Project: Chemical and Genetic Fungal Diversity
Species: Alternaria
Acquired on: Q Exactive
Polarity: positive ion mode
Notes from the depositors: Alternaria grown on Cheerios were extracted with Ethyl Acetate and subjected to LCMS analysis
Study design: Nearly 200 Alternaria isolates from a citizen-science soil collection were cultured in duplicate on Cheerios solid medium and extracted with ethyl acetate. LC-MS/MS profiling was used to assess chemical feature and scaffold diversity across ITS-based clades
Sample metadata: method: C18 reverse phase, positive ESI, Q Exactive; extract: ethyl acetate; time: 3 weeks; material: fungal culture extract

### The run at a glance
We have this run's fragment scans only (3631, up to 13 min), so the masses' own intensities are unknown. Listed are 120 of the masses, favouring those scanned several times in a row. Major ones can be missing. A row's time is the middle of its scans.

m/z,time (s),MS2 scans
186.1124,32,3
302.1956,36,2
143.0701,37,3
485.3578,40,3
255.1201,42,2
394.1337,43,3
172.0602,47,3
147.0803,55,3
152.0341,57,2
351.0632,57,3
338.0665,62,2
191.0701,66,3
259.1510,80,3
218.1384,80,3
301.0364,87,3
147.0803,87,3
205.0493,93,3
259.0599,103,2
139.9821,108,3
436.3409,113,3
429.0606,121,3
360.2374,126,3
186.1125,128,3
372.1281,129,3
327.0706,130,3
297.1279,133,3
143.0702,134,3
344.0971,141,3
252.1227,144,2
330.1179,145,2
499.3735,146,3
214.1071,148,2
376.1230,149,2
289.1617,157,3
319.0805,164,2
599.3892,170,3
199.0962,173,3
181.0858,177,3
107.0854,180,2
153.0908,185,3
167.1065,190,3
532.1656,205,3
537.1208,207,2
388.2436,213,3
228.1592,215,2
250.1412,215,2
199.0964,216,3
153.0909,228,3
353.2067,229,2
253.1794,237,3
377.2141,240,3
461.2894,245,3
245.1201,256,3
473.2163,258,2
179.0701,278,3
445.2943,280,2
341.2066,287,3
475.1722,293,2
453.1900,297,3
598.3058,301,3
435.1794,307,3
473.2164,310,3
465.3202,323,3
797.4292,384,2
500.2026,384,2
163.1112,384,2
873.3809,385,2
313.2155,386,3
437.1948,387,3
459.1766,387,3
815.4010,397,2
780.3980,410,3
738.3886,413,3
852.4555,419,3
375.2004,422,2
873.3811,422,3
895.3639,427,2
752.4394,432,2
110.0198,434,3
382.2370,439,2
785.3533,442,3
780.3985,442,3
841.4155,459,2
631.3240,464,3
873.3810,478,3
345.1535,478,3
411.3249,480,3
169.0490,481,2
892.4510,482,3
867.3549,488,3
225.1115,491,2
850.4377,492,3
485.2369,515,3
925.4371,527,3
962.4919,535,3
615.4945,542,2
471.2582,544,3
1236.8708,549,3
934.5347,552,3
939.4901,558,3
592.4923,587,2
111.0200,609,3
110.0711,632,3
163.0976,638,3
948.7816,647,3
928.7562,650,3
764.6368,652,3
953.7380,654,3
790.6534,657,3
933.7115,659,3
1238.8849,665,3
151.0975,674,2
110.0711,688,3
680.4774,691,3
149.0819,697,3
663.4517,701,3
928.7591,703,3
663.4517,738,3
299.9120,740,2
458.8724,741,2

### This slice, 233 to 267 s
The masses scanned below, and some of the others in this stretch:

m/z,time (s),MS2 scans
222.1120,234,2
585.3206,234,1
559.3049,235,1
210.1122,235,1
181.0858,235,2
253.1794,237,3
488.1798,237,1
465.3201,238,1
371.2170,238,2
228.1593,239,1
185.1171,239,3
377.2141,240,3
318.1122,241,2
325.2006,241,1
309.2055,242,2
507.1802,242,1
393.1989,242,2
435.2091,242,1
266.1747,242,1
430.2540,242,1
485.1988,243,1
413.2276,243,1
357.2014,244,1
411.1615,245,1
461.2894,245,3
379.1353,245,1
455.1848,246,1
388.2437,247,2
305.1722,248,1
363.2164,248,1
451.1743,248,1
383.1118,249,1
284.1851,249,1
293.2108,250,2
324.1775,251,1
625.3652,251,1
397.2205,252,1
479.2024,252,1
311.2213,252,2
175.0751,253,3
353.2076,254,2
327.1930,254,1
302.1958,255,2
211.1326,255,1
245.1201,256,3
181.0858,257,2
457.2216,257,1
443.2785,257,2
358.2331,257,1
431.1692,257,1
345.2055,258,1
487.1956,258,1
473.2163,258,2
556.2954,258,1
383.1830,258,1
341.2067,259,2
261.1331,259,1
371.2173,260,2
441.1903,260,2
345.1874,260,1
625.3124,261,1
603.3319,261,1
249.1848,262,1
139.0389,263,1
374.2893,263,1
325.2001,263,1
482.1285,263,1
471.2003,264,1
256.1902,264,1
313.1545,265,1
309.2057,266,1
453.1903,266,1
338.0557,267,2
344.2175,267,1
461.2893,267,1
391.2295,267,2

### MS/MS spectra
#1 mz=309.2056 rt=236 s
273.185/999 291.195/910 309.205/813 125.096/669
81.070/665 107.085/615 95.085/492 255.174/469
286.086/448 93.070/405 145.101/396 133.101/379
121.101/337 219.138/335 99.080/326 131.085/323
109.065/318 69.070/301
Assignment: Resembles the [M+H-H2O]+ spectrum of FA 18:2;O3 (m/z 311.2217); the precursor differs by -H2. Ion formula C18H29O4+. The formula is firmer than the structure.
Peak formulas, by exact mass:
  309.205 C18H29O4+ (precursor)
  291.195 C18H27O3+
  273.185 C18H25O2+
  255.174 C18H23O+
  145.101 C11H13+
  133.101 C10H13+
  131.085 C10H11+
  125.096 C8H13O+
  121.101 C9H13+
  109.065 C7H9O+
  107.085 C8H11+
  95.085 C7H11+
  93.070 C7H9+
  81.070 C6H9+
  69.070 C5H9+

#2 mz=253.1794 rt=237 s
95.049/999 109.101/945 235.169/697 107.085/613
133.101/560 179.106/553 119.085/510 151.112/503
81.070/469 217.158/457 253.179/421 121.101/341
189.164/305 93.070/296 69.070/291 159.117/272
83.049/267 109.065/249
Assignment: Composition C15H25O3+; not identified further.
Peak formulas, by exact mass:
  253.179 C15H25O3+ (precursor)
  235.169 C15H23O2+
  217.158 C15H21O+
  189.164 C14H21+
  179.106 C11H15O2+
  159.117 C12H15+
  151.112 C10H15O+
  133.101 C10H13+
  121.101 C9H13+
  119.085 C9H11+
  109.101 C8H13+
  109.065 C7H9O+
  107.085 C8H11+
  95.049 C6H7O+
  93.070 C7H9+
  83.049 C5H7O+
  81.070 C6H9+
  69.070 C5H9+

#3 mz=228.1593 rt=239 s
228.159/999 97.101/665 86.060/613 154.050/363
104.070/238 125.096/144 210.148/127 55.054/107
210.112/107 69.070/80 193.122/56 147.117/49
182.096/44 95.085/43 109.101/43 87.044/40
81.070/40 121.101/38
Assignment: Composition C12H22NO3+; not identified further.
Peak formulas, by exact mass:
  228.159 C12H22NO3+ (precursor)
  210.148 C12H20NO2+
  193.122 C12H17O2+
  147.117 C11H15+
  125.096 C8H13O+
  121.101 C9H13+
  109.101 C8H13+
  104.070 C4H10NO2+
  97.101 C7H13+
  95.085 C7H11+
  87.044 C4H7O2+
  86.060 C4H8NO+
  81.070 C6H9+
  69.070 C5H9+
  55.054 C4H7+

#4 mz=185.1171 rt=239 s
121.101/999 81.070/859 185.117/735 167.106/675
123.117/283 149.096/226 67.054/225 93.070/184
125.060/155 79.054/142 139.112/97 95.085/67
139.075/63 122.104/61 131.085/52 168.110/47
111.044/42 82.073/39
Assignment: Likely formula C10H16O3 ([M+H]+, ion C10H17O3+).
Peak formulas, by exact mass:
  185.117 C10H17O3+ (precursor)
  167.106 C10H15O2+
  149.096 C10H13O+
  139.112 C9H15O+
  139.075 C8H11O2+
  131.085 C10H11+
  125.060 C7H9O2+
  123.117 C9H15+
  121.101 C9H13+
  111.044 C6H7O2+
  95.085 C7H11+
  93.070 C7H9+
  81.070 C6H9+
  79.054 C6H7+
  67.054 C5H7+

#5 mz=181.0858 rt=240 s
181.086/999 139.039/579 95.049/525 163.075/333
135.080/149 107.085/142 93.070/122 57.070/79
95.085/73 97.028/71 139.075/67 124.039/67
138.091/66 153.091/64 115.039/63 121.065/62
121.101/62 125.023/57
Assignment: Composition C10H13O3+; not identified further.
Peak formulas, by exact mass:
  181.086 C10H13O3+ (precursor)
  163.075 C10H11O2+
  153.091 C9H13O2+
  139.075 C8H11O2+
  139.039 C7H7O3+
  135.080 C9H11O+
  125.023 C6H5O3+
  121.065 C8H9O+
  115.039 C5H7O3+
  107.085 C8H11+
  97.028 C5H5O2+
  95.085 C7H11+
  95.049 C6H7O+
  93.070 C7H9+
  57.070 C4H9+

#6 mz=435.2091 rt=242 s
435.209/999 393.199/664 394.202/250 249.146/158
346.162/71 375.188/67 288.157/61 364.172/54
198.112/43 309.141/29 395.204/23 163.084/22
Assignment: Likely formula C20H32N2O7 ([M+Na]+, ion C20H32N2NaO7+). Another ion of the same compound would help confirm this.
Peak formulas, by exact mass:
  435.209 C20H32N2NaO7+ (precursor)
  393.199 C18H30N2NaO6+
  375.188 C18H28N2NaO5+
  364.172 C17H27NNaO6+
  346.162 C17H25NNaO5+
  309.141 C13H22N2NaO5+
  288.157 C15H23NNaO3+
  249.146 C13H22NaO3+
  198.112 C10H16NO3+

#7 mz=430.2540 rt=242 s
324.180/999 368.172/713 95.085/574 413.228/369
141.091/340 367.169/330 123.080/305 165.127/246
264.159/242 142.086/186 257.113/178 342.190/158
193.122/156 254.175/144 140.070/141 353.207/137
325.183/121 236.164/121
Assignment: Comes out with scan 6, and the two masses fit one molecule, C20H32N2O7, as [M+Na]+ there and [M+NH4]+ here. The ion is then C20H36N3O7+.
Peak formulas, by exact mass:
  413.228 C20H33N2O7+
  353.207 C18H29N2O5+
  342.190 C17H28NO6+
  324.180 C17H26NO5+
  264.159 C15H22NO3+
  257.113 C11H17N2O5+
  254.175 C14H24NO3+
  236.164 C14H22NO2+
  193.122 C12H17O2+
  165.127 C11H17O+
  142.086 C7H12NO2+
  141.091 C8H13O2+
  140.070 C7H10NO2+
  123.080 C8H11O+
  95.085 C7H11+

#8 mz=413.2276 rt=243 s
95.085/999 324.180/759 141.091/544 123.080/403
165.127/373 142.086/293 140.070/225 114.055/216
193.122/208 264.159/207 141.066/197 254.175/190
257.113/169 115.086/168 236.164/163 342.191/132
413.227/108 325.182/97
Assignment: Elutes with scan 6, and the two masses fit one molecule, C20H32N2O7, as [M+Na]+ there and [M+H]+ here. That would make the ion C20H33N2O7+.
Peak formulas, by exact mass:
  413.227 C20H33N2O7+ (precursor)
  342.191 C17H28NO6+
  324.180 C17H26NO5+
  264.159 C15H22NO3+
  257.113 C11H17N2O5+
  254.175 C14H24NO3+
  236.164 C14H22NO2+
  193.122 C12H17O2+
  165.127 C11H17O+
  142.086 C7H12NO2+
  141.091 C8H13O2+
  141.066 C6H9N2O2+
  140.070 C7H10NO2+
  123.080 C8H11O+
  115.086 C5H11N2O+
  114.055 C5H8NO2+
  95.085 C7H11+

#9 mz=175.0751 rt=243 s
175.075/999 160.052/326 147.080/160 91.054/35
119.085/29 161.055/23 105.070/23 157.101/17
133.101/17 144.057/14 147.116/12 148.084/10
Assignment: Composition C11H11O2+; not identified further.
Peak formulas, by exact mass:
  175.075 C11H11O2+ (precursor)
  160.052 C10H8O2+•
  147.080 C10H11O+
  119.085 C9H11+
  105.070 C8H9+
  91.054 C7H7+

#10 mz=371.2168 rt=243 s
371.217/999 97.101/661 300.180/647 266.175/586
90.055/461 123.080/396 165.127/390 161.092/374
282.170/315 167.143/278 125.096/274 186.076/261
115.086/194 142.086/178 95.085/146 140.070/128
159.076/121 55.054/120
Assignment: Best ion formula, uncertain: C18H31N2O6+. Another ion of the same compound would help confirm this.
Peak formulas, by exact mass:
  371.217 C18H31N2O6+ (precursor)
  300.180 C15H26NO5+
  282.170 C15H24NO4+
  266.175 C15H24NO3+
  186.076 C8H12NO4+
  167.143 C11H19O+
  165.127 C11H17O+
  161.092 C6H13N2O3+
  159.076 C6H11N2O3+
  142.086 C7H12NO2+
  140.070 C7H10NO2+
  125.096 C8H13O+
  123.080 C8H11O+
  115.086 C5H11N2O+
  97.101 C7H13+
  95.085 C7H11+
  90.055 C3H8NO2+
  55.054 C4H7+

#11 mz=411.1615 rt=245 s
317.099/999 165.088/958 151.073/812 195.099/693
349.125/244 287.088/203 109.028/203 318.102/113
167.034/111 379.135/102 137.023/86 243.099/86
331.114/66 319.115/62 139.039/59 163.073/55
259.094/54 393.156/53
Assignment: Precursor loses CH4O to 379.135. By mass alone: 139.039 C7H7O3+, 109.028 C6H5O2+. Ranked ion formulas (unconfirmed): C18H28NaO9+ 0.21. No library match.

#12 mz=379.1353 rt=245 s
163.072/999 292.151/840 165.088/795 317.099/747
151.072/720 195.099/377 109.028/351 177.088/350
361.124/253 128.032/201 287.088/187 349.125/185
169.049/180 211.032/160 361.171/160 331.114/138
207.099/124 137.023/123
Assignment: Best ion formula, uncertain: C17H24NaO8+. Another ion of the same compound would help confirm this.
Peak formulas, by exact mass:
  349.125 C16H22NaO7+
  331.114 C16H20NaO6+
  317.099 C15H18NaO6+
  287.088 C14H16NaO5+
  207.099 C10H16NaO3+
  195.099 C9H16NaO3+
  177.088 C9H14NaO2+
  169.049 C8H9O4+
  165.088 C8H14NaO2+
  163.072 C8H12NaO2+
  151.072 C7H12NaO2+
  137.023 C7H5O3+
  109.028 C6H5O2+

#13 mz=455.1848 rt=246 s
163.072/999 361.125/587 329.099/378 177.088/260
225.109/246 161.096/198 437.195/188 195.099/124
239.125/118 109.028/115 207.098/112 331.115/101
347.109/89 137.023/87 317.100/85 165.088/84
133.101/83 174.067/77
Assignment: By mass alone: 133.101 C10H13+, 109.028 C6H5O2+. No formula scored well. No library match.

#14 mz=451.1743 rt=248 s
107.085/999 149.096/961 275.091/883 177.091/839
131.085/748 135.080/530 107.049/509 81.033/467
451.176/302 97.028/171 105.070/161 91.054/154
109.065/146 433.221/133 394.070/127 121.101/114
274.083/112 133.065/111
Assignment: Best ion formula, uncertain: C26H27O7+.
Peak formulas, by exact mass:
  451.176 C26H27O7+ (precursor)
  275.091 C15H15O5+
  274.083 C15H14O5+•
  177.091 C11H13O2+
  149.096 C10H13O+
  135.080 C9H11O+
  133.065 C9H9O+
  131.085 C10H11+
  121.101 C9H13+
  109.065 C7H9O+
  107.085 C8H11+
  107.049 C7H7O+
  105.070 C8H9+
  97.028 C5H5O2+
  91.054 C7H7+
  81.033 C5H5O+

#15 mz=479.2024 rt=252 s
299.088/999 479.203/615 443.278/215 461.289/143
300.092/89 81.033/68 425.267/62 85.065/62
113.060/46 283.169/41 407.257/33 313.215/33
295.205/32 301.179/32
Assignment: Likely formula C26H32O7 ([M+Na]+, ion C26H32NaO7+).
Peak formulas, by exact mass:
  479.203 C26H32NaO7+ (precursor)
  299.088 C15H16NaO5+
  283.169 C19H23O2+
  113.060 C6H9O2+
  85.065 C5H9O+
  81.033 C5H5O+

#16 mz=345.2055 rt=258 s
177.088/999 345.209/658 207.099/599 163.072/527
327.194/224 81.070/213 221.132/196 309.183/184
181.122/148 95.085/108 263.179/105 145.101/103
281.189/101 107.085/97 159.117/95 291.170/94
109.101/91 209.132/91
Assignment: Precursor loses CH2O2 + H2O to 281.189. By mass alone: 159.117 C12H15+, 145.101 C11H13+, 109.101 C8H13+, 107.085 C8H11+, 95.085 C7H11+, 81.070 C6H9+. No formula scored well. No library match.

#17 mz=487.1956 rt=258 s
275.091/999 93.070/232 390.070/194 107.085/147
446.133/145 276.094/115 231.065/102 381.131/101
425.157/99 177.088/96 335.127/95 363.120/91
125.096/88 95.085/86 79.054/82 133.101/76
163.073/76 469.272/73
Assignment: Best ion formula, uncertain: C26H31O9+.
Peak formulas, by exact mass:
  335.127 C21H19O4+
  275.091 C15H15O5+
  231.065 C13H11O4+
  133.101 C10H13+
  125.096 C8H13O+
  107.085 C8H11+
  95.085 C7H11+
  93.070 C7H9+
  79.054 C6H7+

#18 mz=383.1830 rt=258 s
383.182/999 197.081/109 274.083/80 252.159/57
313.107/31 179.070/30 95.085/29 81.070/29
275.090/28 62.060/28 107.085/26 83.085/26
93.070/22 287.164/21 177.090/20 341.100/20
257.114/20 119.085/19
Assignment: Best ion formula, uncertain: C21H28NaO5+.
Ranked candidates for C21H28O5 [M+Na]+:
  Aldosterone, CC12CCC(=O)C=C1CCC1C2C(O)CC2(C=O)C(C(=O)CO)CCC12 0.13
  other 0.87
Peak formulas, by exact mass:
  383.182 C21H28NaO5+ (precursor)
  287.164 C18H23O3+
  275.090 C15H15O5+
  257.114 C14H18NaO3+
  197.081 C10H13O4+
  179.070 C10H11O3+
  177.090 C11H13O2+
  119.085 C9H11+
  107.085 C8H11+
  95.085 C7H11+
  93.070 C7H9+
  83.085 C6H11+
  81.070 C6H9+

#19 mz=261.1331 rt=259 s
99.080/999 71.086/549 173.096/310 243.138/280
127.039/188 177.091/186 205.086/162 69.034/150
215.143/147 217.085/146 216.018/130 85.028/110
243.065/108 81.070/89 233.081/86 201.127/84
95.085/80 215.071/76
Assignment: Best ion formula, uncertain: C12H21O6+.
Peak formulas, by exact mass:
  177.091 C11H13O2+
  127.039 C6H7O3+
  99.080 C6H11O+
  95.085 C7H11+
  85.028 C4H5O2+
  81.070 C6H9+
  71.086 C5H11+
  69.034 C4H5O+

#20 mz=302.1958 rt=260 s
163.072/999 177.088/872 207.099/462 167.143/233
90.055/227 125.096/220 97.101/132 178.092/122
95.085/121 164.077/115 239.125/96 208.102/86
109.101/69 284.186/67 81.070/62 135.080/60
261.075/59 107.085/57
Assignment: Composition C15H28NO5+; not identified further. This scan alone may not settle the call. Much of the strong signal is not assigned to this ion.

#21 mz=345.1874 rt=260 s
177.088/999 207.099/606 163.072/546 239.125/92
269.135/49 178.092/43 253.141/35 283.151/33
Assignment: Best ion formula, uncertain: C13H25N6O5+. Another ion of the same compound would help confirm this.
Peak formulas, by exact mass:
  269.135 C10H17N6O3+
  239.125 C9H15N6O2+
  177.088 C7H9N6+
  163.072 C6H7N6+

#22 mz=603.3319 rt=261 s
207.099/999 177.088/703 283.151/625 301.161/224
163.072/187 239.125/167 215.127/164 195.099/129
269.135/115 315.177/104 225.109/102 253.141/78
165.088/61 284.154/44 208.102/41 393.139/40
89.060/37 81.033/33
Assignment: Ranked ion formulas (unconfirmed): C28H52NaO12+ 0.15. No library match.

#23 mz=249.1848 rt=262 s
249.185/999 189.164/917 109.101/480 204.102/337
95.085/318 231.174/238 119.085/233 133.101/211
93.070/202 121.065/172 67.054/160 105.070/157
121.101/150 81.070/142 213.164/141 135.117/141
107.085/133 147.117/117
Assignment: Likely formula C16H24O2 ([M+H]+, ion C16H25O2+).
Peak formulas, by exact mass:
  249.185 C16H25O2+ (precursor)
  231.174 C16H23O+
  213.164 C16H21+
  189.164 C14H21+
  147.117 C11H15+
  135.117 C10H15+
  133.101 C10H13+
  121.101 C9H13+
  121.065 C8H9O+
  119.085 C9H11+
  109.101 C8H13+
  107.085 C8H11+
  105.070 C8H9+
  95.085 C7H11+
  93.070 C7H9+
  81.070 C6H9+
  67.054 C5H7+

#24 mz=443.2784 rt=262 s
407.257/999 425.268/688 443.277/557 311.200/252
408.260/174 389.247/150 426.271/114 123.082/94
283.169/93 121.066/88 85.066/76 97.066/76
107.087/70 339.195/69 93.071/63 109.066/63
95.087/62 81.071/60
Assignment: Likely formula C27H38O5 ([M+H]+, ion C27H39O5+).
Ranked candidates for C27H38O5 [M+H]+:
  CC1CCC2(OC1)OC1CC3C4CC=C5CC(=O)CCC5(C)C4CC(=O)C3(C)C1(O)C2C 0.14
  other 0.86
Peak formulas, by exact mass:
  443.277 C27H39O5+ (precursor)
  425.268 C27H37O4+
  407.257 C27H35O3+
  389.247 C27H33O2+
  339.195 C22H27O3+
  311.200 C21H27O2+
  283.169 C19H23O2+

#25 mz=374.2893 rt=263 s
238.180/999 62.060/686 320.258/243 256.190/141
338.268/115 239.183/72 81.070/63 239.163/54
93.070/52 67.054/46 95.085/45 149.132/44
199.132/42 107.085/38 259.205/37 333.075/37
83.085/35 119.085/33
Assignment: Likely formula C20H39NO5 ([M+H]+, ion C20H40NO5+). Likely class: Organonitrogen compounds.
Peak formulas, by exact mass:
  338.268 C20H36NO3+
  320.258 C20H34NO2+
  256.190 C14H26NO3+
  199.132 C11H19O3+
  149.132 C11H17+
  95.085 C7H11+
  93.070 C7H9+
  81.070 C6H9+
  67.054 C5H7+
  62.060 C2H8NO+

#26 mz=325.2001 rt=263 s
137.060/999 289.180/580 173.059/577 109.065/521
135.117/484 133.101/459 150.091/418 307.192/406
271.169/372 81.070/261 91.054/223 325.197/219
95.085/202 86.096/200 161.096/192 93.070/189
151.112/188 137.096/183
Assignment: Precursor loses 2 H2O to 289.180, 3 H2O to 271.169. By mass alone: 151.112 C10H15O+, 150.091 C9H12NO+, 137.096 C9H13O+, 135.117 C10H15+, 133.101 C10H13+, 109.065 C7H9O+, 95.085 C7H11+, 93.070 C7H9+, 91.054 C7H7+, 86.096 C5H12N+, 81.070 C6H9+. Commonly read as 91.054 (benzyl or tropylium), 86.096 (leucine or isoleucine immonium), though other structures fit. No formula scored well. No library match.

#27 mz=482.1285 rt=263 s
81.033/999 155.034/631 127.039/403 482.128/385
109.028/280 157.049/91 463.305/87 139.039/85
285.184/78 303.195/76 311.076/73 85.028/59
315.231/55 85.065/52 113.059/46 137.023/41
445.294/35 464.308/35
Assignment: Best ion formula, uncertain: C21H24NO12+.
Ranked candidates for C21H20O12 [M+NH4]+:
  O=C(OC1CC(O)(C(=O)O)CC(OC(=O)c2ccc(O)c(O)c2)C1O)c1ccc(O)c(O)c1 0.10
  O=C(OC1CC(O)(C(=O)O)CC(O)C1OC(=O)c1ccc(O)c(O)c1)c1ccc(O)c(O)c1 0.06
  other 0.84
Peak formulas, by exact mass:
  482.128 C21H24NO12+ (precursor)
  311.076 C14H15O8+
  157.049 C7H9O4+
  155.034 C7H7O4+
  139.039 C7H7O3+
  137.023 C7H5O3+
  127.039 C6H7O3+
  113.059 C6H9O2+
  109.028 C6H5O2+
  85.065 C5H9O+
  85.028 C4H5O2+
  81.033 C5H5O+

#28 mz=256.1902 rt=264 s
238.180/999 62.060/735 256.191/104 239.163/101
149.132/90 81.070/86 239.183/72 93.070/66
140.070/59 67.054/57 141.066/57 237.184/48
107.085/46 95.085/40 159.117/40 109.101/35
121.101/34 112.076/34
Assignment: A weak lead: NAE 12:2;O, C14H25NO3, [M+H]+.
Peak formulas, by exact mass:
  256.191 C14H26NO3+ (precursor)
  239.163 C14H23O3+
  238.180 C14H24NO2+
  149.132 C11H17+
  140.070 C7H10NO2+
  107.085 C8H11+
  95.085 C7H11+
  93.070 C7H9+
  81.070 C6H9+
  67.054 C5H7+
  62.060 C2H8NO+

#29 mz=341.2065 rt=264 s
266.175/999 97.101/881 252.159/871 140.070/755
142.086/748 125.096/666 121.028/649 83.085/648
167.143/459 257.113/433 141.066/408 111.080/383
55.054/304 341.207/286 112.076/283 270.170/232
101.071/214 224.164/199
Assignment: Best ion formula, uncertain: C17H29N2O5+. Another ion of the same compound would help confirm this.
Peak formulas, by exact mass:
  341.207 C17H29N2O5+ (precursor)
  270.170 C14H24NO4+
  266.175 C15H24NO3+
  257.113 C11H17N2O5+
  252.159 C14H22NO3+
  224.164 C13H22NO2+
  167.143 C11H19O+
  142.086 C7H12NO2+
  141.066 C6H9N2O2+
  140.070 C7H10NO2+
  125.096 C8H13O+
  121.028 C7H5O2+
  112.076 C6H10NO+
  111.080 C7H11O+
  101.071 C4H9N2O+
  97.101 C7H13+
  83.085 C6H11+
  55.054 C4H7+

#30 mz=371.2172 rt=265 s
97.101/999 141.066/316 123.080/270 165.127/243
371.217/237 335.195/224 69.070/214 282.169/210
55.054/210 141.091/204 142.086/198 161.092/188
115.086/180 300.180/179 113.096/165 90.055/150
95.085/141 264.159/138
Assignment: Ranked ion formulas (unconfirmed): C18H31N2O6+ 0.69. The first would be C18H30N2O6 as [M+H]+. If C18H31N2O6+: assigned product ions: 300.180 C15H26NO5+, 282.169 C15H24NO4+, 264.159 C15H22NO3+, 165.127 C11H17O+, 161.092 C6H13N2O3+, 142.086 C7H12NO2+, 141.091 C8H13O2+, 141.066 C6H9N2O2+, 123.080 C8H11O+, 115.086 C5H11N2O+, 113.096 C7H13O+, 97.101 C7H13+, 95.085 C7H11+, 90.055 C3H8NO2+, 69.070 C5H9+, 55.054 C4H7+. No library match.

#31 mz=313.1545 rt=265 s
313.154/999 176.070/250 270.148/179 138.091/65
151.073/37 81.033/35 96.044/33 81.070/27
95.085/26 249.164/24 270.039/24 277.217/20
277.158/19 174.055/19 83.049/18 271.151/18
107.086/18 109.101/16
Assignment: Likely formula C18H20N2O3 ([M+H]+, ion C18H21N2O3+).
Peak formulas, by exact mass:
  313.154 C18H21N2O3+ (precursor)
  270.148 C17H20NO2+
  176.070 C10H10NO2+
  174.055 C10H8NO2+
  138.091 C8H12NO+
  109.101 C8H13+
  107.086 C8H11+
  96.044 C5H6NO+
  95.085 C7H11+
  83.049 C5H7O+
  81.070 C6H9+
  81.033 C5H5O+

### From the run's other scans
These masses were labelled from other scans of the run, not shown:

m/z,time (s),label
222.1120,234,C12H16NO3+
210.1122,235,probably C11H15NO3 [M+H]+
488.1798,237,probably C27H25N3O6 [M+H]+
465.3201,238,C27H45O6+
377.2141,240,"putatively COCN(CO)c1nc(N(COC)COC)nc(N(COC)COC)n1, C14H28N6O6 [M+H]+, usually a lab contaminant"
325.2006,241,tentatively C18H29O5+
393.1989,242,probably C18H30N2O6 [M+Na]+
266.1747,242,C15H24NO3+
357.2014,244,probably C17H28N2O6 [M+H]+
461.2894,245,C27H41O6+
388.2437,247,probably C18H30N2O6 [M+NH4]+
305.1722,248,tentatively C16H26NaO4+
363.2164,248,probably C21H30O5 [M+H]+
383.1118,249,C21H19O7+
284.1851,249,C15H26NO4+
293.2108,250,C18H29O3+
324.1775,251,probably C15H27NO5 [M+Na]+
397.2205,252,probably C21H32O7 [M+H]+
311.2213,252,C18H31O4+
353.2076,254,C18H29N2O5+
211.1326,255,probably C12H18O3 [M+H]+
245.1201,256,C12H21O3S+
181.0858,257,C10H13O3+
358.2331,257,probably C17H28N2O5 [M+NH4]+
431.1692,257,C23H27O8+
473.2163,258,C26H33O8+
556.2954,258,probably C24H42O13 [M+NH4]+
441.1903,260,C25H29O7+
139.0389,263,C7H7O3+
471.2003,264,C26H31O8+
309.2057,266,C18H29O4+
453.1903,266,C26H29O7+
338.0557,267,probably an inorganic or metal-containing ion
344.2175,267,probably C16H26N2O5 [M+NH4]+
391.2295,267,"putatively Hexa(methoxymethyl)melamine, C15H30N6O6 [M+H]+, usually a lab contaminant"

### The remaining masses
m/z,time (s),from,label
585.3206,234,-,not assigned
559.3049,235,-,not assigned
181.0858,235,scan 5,C10H13O3+
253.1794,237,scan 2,C15H25O3+
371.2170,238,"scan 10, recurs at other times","tentatively C18H31N2O6+ (perhaps background, or a peak's tail)"
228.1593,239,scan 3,C12H22NO3+
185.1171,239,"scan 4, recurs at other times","probably C10H16O3 [M+H]+ (perhaps background, or a peak's tail)"
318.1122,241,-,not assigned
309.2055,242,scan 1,C18H29O4+
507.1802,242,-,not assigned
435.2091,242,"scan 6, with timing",probably [M+Na]+ of the molecule that gives 430.2540 (C20H32N2O7)
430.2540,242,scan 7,probably C20H32N2O7 [M+NH4]+
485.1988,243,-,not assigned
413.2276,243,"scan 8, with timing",probably [M+H]+ of the molecule that gives 430.2540 (C20H32N2O7)
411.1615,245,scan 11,not assigned
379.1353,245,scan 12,tentatively C17H24NaO8+
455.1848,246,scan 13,not assigned
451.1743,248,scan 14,tentatively C26H27O7+
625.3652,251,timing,probably [2M+Na]+ of the molecule that gives 324.1775 (C15H27NO5)
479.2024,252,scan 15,probably C26H32O7 [M+Na]+
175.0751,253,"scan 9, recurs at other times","C11H11O2+ (perhaps background, or a peak's tail)"
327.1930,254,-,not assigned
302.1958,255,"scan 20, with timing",probably [M+H]+ of the molecule that gives 324.1775 (C15H27NO5)
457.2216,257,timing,probably [M+H]+ of the molecule that gives 479.2024 (C26H32O7)
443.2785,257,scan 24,probably C27H38O5 [M+H]+
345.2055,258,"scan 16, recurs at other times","not assigned (perhaps background, or a peak's tail)"
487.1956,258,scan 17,tentatively C26H31O9+
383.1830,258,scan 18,tentatively C21H28NaO5+
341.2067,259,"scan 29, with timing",probably [M+H]+ of the molecule that gives 358.2331 (C17H28N2O5)
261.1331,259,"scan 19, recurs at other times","tentatively C12H21O6+ (perhaps background, or a peak's tail)"
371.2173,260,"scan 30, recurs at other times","not assigned (perhaps background, or a peak's tail)"
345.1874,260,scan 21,tentatively C13H25N6O5+
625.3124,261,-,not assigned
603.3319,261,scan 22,not assigned
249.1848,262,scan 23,probably C16H24O2 [M+H]+
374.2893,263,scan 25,probably C20H39NO5 [M+H]+
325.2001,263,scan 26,not assigned
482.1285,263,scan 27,tentatively C21H24NO12+
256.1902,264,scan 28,"tentatively NAE 12:2;O, C14H25NO3 [M+H]+"
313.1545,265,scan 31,probably C18H20N2O3 [M+H]+
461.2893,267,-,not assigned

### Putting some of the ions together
- At 242 s, 3 masses probably come from one molecule, C20H32N2O7: 430.2540 [M+NH4]+, 413.2276 [M+H]+ and 435.2091 [M+Na]+.
- At 251 s, 3 masses probably come from one molecule, C15H27NO5: 324.1775 [M+Na]+, 302.1958 [M+H]+ and 625.3652 [2M+Na]+.
- At 252 s, 2 masses probably come from one molecule, C26H32O7: 479.2024 [M+Na]+ and 457.2216 [M+H]+.
- At 257 s, 2 masses probably come from one molecule, C17H28N2O5: 358.2331 [M+NH4]+ and 341.2067 [M+H]+.